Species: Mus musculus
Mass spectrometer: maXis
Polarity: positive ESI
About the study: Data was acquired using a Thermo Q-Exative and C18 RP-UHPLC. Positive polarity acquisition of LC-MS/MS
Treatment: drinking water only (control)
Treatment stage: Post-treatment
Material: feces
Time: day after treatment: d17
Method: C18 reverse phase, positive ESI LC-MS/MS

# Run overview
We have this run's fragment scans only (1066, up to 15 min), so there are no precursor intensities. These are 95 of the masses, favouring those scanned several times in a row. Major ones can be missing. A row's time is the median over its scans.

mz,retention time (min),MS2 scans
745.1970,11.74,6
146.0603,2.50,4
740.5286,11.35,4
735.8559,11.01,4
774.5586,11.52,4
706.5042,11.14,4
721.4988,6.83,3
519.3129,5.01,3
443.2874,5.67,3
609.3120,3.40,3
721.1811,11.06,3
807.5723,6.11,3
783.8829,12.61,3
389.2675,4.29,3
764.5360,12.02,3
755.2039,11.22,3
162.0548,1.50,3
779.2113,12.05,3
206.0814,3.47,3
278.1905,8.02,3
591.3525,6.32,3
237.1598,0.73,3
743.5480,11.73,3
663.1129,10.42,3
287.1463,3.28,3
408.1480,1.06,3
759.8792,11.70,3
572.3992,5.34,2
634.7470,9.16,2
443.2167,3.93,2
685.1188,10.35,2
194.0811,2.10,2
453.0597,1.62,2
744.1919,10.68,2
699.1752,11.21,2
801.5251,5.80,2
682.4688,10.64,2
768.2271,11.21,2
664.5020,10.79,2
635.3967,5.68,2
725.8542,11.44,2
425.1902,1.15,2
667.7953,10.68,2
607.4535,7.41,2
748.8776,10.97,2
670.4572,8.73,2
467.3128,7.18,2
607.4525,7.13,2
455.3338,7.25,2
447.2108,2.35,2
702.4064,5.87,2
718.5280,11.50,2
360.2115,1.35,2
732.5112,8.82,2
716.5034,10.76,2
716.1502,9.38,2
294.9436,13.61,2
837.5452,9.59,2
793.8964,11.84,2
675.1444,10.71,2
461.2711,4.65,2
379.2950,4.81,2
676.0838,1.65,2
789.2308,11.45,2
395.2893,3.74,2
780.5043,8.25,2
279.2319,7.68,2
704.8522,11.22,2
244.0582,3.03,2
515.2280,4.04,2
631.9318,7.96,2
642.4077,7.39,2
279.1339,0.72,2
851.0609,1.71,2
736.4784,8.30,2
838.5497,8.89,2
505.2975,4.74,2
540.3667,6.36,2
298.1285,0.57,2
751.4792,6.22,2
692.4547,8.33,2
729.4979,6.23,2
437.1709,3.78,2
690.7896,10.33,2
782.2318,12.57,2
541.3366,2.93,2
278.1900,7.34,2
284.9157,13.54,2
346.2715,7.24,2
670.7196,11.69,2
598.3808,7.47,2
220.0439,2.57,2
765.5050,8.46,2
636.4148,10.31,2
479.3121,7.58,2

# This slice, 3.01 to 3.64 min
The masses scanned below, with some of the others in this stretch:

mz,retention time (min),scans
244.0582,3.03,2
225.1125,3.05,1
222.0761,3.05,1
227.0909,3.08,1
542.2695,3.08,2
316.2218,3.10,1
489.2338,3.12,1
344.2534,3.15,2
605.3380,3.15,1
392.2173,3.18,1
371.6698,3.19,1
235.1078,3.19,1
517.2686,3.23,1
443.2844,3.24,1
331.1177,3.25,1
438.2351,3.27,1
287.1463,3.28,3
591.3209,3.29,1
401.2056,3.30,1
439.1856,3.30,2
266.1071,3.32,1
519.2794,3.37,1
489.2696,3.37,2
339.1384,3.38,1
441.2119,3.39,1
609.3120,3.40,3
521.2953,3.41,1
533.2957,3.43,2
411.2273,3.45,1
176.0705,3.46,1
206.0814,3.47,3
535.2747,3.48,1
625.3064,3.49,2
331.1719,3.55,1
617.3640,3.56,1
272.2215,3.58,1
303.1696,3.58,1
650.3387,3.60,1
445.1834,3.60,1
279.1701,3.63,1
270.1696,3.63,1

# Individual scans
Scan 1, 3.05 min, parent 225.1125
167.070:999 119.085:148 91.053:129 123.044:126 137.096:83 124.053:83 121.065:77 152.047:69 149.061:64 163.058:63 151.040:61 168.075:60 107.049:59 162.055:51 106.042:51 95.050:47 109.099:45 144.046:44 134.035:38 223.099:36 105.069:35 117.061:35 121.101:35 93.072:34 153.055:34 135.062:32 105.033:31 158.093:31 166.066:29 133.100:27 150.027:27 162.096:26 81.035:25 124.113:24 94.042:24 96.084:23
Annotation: Ion C12H17O4+, likely [M+H]+ of C12H16O4; structure open.
Candidates for C12H16O4 [M+H]+, with the chance of each:
  syringylacetone, COc1cc(CCC(C)=O)cc(OC)c1O, p=0.22
  something else, p=0.78

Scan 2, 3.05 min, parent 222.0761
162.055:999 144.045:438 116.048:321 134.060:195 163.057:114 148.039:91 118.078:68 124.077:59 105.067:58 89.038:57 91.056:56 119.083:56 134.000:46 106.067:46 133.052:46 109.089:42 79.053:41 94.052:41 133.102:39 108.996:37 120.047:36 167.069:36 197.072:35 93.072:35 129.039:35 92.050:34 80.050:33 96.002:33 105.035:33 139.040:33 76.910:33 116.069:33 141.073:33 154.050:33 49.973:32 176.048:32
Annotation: Peaks explained: 162.055 C9H8NO2+, 148.039 C8H6NO2+, 144.045 C9H6NO+, 134.060 C8H8NO+, 124.077 C7H10NO+, 116.048 C8H6N+. Ion C11H12NO4+, likely [M+H]+ of C11H11NO4; structure open. Class: Indoles and derivatives.
Candidates for C11H11NO4 [M+H]+, with the chance of each:
  3,5-dihydroxy-3-(2-oxopropyl)-1H-indol-2-one, CC(=O)CC1(O)C(=O)Nc2ccc(O)cc21, p=0.22
  Methyl 5-hydroxyoxindole-3-acetate, COC(=O)CC1C(=O)Nc2ccc(O)cc21, p=0.16
  (7-hydroxy-2-oxo-3,4-dihydro-1H-quinolin-3-yl) acetate, CC(=O)OC1Cc2ccc(O)cc2NC1=O, p=0.03
  something else, p=0.59

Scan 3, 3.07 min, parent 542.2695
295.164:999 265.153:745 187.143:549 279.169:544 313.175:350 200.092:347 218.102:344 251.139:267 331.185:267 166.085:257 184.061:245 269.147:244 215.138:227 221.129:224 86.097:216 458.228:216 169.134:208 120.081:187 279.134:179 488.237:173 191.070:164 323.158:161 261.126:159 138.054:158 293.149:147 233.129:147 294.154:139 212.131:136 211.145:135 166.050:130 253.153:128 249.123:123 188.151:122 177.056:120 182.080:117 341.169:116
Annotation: Assigned ions: 295.164 C15H23N2O4+, 265.153 C14H21N2O3+, 187.143 C9H19N2O2+. Ion C25H40N3O10+, likely [M+H]+ of C25H39N3O10; structure open.
Candidates for C25H39N3O10 [M+H]+, with the chance of each:
  CC(C)CC(NC(=O)C(NCC(=O)C(O)C(O)C(O)CO)C(C)O)C(=O)NC(Cc1ccccc1)C(=O)O (in silico), p=0.18
  CCC(C)C(NC(=O)C(NCC(=O)C(O)C(O)C(O)CO)C(C)O)C(=O)NC(Cc1ccccc1)C(=O)O (in silico), p=0.03
  something else, p=0.79

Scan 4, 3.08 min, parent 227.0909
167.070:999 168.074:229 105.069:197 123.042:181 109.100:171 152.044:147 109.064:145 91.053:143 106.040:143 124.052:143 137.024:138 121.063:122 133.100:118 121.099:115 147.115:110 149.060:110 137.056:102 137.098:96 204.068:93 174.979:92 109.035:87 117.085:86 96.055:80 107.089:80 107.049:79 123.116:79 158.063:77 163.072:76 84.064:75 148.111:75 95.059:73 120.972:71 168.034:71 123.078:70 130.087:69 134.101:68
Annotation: Assigned product ions: 167.070 C9H11O3+, 137.024 C7H5O3+, 109.100 C8H13+, 109.064 C7H9O+, 105.069 C8H9+, 91.053 C7H7+. Composition C11H15O5+; not identified further.

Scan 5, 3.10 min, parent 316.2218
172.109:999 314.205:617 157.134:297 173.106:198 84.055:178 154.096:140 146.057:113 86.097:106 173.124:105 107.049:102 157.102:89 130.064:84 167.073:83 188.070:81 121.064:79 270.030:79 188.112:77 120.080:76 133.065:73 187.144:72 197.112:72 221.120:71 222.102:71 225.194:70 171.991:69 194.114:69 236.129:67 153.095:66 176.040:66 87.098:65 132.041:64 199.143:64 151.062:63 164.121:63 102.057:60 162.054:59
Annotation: By mass alone: 86.097 C5H12N+. Candidate ion formulas, none certain: C15H30N3O4+, score 0.20.

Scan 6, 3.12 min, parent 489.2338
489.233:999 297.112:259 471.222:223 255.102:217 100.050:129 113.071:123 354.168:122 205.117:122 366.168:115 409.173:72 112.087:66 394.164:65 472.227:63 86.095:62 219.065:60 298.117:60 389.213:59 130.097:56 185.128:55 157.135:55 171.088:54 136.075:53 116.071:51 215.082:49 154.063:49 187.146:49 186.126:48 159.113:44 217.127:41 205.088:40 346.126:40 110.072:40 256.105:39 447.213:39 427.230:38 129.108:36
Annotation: Precursor loses H2O to 471.222. By mass alone: 116.071 C5H10NO2+, 113.071 C5H9N2O+, 100.050 C3H6N3O+, 86.095 C5H12N+. Candidate ion formulas, none certain: C24H33N4O7+, score 0.23.

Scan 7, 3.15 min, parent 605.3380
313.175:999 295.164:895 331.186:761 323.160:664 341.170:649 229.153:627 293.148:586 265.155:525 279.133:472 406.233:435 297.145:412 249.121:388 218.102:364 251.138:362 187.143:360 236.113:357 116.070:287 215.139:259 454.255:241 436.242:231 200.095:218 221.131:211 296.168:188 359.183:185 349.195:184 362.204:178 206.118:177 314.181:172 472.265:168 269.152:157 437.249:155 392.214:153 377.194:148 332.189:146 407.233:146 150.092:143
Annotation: Ion C27H49N4O11+, likely [M+H]+ of C27H48N4O11; structure open. Class: Carboxylic acids and derivatives.

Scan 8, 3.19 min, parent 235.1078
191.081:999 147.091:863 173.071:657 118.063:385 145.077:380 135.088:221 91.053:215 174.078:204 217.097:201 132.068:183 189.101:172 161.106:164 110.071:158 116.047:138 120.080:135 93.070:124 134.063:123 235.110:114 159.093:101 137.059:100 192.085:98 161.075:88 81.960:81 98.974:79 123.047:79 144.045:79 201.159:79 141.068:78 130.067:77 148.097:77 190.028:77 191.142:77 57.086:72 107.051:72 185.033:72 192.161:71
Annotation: Fragments: 191.081 C10H11N2O2+, 173.071 C10H9N2O+, 147.091 C9H11N2+. Ion C12H15N2O3+, likely [M+H]+ of C12H14N2O3; structure open.

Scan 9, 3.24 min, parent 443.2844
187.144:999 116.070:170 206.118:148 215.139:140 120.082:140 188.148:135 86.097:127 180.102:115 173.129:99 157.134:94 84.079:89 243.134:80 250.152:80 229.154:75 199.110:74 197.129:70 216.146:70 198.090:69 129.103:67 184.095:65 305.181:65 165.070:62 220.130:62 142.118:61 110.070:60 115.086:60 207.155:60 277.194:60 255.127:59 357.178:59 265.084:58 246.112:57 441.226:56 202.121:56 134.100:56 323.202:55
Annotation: Assigned product ions: 187.144 C9H19N2O2+, 116.070 C5H10NO2+. Tentative composition C21H39N4O6+.

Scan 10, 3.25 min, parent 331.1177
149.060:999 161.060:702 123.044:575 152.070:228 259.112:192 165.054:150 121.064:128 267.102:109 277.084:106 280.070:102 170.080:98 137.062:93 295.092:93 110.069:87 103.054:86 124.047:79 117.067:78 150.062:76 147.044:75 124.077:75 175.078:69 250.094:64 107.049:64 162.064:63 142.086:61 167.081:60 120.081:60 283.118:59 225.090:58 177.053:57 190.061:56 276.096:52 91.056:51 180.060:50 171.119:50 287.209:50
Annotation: Precursor loses 3 H2O to 277.084, CH2O2 + H2O to 267.102. Ion C18H19O6+, likely [M+H]+ of C18H18O6; structure open. A better scan would help confirm this.

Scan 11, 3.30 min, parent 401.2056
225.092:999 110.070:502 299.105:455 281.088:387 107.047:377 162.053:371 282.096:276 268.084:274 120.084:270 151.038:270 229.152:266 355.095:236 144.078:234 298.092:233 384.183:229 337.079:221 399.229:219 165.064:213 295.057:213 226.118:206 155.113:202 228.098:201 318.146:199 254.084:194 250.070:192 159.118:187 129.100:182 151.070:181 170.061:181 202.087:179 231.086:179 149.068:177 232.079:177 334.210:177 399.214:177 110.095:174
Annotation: Fragments: 250.070 C12H12NO5+, 225.092 C15H13O2+, 165.064 C8H9N2O2+, 162.053 C9H8NO2+, 159.118 C12H15+, 151.038 C8H7O3+. Tentative composition C22H29N2O5+.

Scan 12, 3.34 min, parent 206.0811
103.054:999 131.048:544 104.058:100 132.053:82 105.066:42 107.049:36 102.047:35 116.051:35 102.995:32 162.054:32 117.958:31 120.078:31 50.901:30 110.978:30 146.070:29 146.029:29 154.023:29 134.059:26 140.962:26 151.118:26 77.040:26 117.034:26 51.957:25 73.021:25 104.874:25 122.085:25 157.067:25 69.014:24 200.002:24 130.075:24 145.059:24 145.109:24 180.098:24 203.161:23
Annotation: Composition C11H12NO3+; not identified further.

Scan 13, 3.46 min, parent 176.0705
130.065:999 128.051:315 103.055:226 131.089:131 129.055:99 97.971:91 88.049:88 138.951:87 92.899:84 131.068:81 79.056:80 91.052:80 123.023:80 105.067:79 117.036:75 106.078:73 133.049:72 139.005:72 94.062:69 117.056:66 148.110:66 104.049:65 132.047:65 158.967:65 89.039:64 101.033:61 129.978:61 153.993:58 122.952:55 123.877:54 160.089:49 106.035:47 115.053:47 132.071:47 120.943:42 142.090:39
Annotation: Ion C10H10NO2+, likely [M+H]+ of C10H9NO2; structure open.

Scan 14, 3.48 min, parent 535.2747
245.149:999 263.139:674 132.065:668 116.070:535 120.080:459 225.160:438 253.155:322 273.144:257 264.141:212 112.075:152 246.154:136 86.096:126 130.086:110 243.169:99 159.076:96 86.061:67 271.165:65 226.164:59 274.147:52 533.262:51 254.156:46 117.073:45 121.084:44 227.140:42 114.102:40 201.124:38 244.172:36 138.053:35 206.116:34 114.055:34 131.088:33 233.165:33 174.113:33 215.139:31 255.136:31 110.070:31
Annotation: Fragments: 263.139 C14H19N2O3+, 245.149 C11H21N2O4+, 225.160 C12H21N2O2+, 132.065 C5H10NO3+, 120.080 C8H10N+, 116.070 C5H10NO2+. Ion C26H39N4O8+, likely [M+H]+ of C26H38N4O8; structure open. Class: Polypeptides.

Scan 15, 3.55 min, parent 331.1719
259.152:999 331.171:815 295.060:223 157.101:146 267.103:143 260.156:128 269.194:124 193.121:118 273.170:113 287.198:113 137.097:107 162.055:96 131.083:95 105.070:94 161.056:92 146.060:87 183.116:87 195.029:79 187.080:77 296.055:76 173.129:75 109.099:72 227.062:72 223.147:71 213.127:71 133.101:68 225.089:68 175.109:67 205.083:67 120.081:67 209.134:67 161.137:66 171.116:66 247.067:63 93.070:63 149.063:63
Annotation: By mass alone: 157.101 C12H13+, 137.097 C9H13O+, 133.101 C10H13+, 120.081 C8H10N+, 105.070 C8H9+.

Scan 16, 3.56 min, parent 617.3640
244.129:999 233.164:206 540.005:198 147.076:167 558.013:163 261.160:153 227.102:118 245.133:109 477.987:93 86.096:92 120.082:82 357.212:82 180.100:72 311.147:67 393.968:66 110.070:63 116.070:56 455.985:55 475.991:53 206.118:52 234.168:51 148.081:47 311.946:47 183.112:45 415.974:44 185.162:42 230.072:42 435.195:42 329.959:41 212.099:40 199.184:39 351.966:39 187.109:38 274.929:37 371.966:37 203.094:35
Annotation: Ion C31H49N6O7+, likely [M+H]+ of C31H48N6O7; structure open. Class: Polypeptides.

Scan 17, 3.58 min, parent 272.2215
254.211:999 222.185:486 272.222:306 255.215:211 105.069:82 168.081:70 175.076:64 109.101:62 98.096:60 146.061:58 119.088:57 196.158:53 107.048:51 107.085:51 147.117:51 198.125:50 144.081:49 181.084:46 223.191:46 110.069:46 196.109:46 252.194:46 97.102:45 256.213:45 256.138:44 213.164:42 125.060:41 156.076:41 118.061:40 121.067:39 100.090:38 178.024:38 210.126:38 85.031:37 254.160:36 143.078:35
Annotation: Ion C15H30NO3+, likely [M+H]+ of C15H29NO3; structure open.

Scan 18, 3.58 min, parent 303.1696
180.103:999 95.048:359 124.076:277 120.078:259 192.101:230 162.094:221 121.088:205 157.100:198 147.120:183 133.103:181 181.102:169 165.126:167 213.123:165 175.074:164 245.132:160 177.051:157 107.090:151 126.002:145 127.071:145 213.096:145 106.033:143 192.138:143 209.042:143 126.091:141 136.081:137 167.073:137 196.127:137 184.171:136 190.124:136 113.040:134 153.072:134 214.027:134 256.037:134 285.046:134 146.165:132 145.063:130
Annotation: Tentative composition C17H23N2O3+.

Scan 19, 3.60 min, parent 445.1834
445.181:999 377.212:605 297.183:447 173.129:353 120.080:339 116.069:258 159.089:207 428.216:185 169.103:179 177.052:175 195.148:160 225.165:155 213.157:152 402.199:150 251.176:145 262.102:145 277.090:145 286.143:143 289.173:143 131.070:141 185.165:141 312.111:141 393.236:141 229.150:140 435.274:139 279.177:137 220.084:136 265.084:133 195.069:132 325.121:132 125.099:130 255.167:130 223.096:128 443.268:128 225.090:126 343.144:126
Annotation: By mass alone: 120.080 C8H10N+, 116.069 C5H10NO2+.

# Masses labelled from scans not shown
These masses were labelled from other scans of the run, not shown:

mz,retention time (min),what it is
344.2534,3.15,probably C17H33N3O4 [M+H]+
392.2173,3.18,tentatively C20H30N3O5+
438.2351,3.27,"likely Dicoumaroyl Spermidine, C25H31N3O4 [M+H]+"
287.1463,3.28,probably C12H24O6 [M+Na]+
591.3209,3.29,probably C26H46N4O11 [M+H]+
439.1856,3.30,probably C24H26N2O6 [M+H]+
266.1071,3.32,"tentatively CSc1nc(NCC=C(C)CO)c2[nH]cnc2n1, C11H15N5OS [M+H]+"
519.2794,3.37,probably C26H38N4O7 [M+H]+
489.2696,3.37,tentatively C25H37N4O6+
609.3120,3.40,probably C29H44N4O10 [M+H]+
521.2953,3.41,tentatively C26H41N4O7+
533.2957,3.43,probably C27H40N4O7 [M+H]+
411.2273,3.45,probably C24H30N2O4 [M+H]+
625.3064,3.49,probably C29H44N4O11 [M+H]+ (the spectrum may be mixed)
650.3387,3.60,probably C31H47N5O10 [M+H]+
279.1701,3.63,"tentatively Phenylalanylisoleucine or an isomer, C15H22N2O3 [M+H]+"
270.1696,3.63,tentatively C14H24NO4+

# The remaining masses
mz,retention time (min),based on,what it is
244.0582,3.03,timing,probably [M+Na]+ of the molecule that gives 222.0761 (C11H11NO4)
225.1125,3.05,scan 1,probably C12H16O4 [M+H]+
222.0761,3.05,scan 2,probably C11H11NO4 [M+H]+
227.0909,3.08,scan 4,C11H15O5+
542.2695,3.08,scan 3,probably C25H39N3O10 [M+H]+
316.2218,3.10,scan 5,unknown
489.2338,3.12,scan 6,unknown
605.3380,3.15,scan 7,probably C27H48N4O11 [M+H]+
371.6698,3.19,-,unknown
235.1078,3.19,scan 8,probably C12H14N2O3 [M+H]+
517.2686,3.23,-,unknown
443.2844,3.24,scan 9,tentatively C21H39N4O6+
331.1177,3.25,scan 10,probably C18H18O6 [M+H]+
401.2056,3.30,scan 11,tentatively C22H29N2O5+
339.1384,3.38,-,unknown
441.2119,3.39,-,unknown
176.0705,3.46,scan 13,probably C10H9NO2 [M+H]+
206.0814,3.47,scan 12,C11H12NO3+
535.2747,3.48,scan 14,probably C26H38N4O8 [M+H]+
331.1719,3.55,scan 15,unknown
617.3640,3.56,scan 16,probably C31H48N6O7 [M+H]+
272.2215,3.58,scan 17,probably C15H29NO3 [M+H]+
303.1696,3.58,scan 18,tentatively C17H23N2O3+
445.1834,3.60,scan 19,unknown

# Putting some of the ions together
- At 3.05 min, 2 masses probably come from one molecule, C11H11NO4: 222.0761 [M+H]+ and 244.0582 [M+Na]+.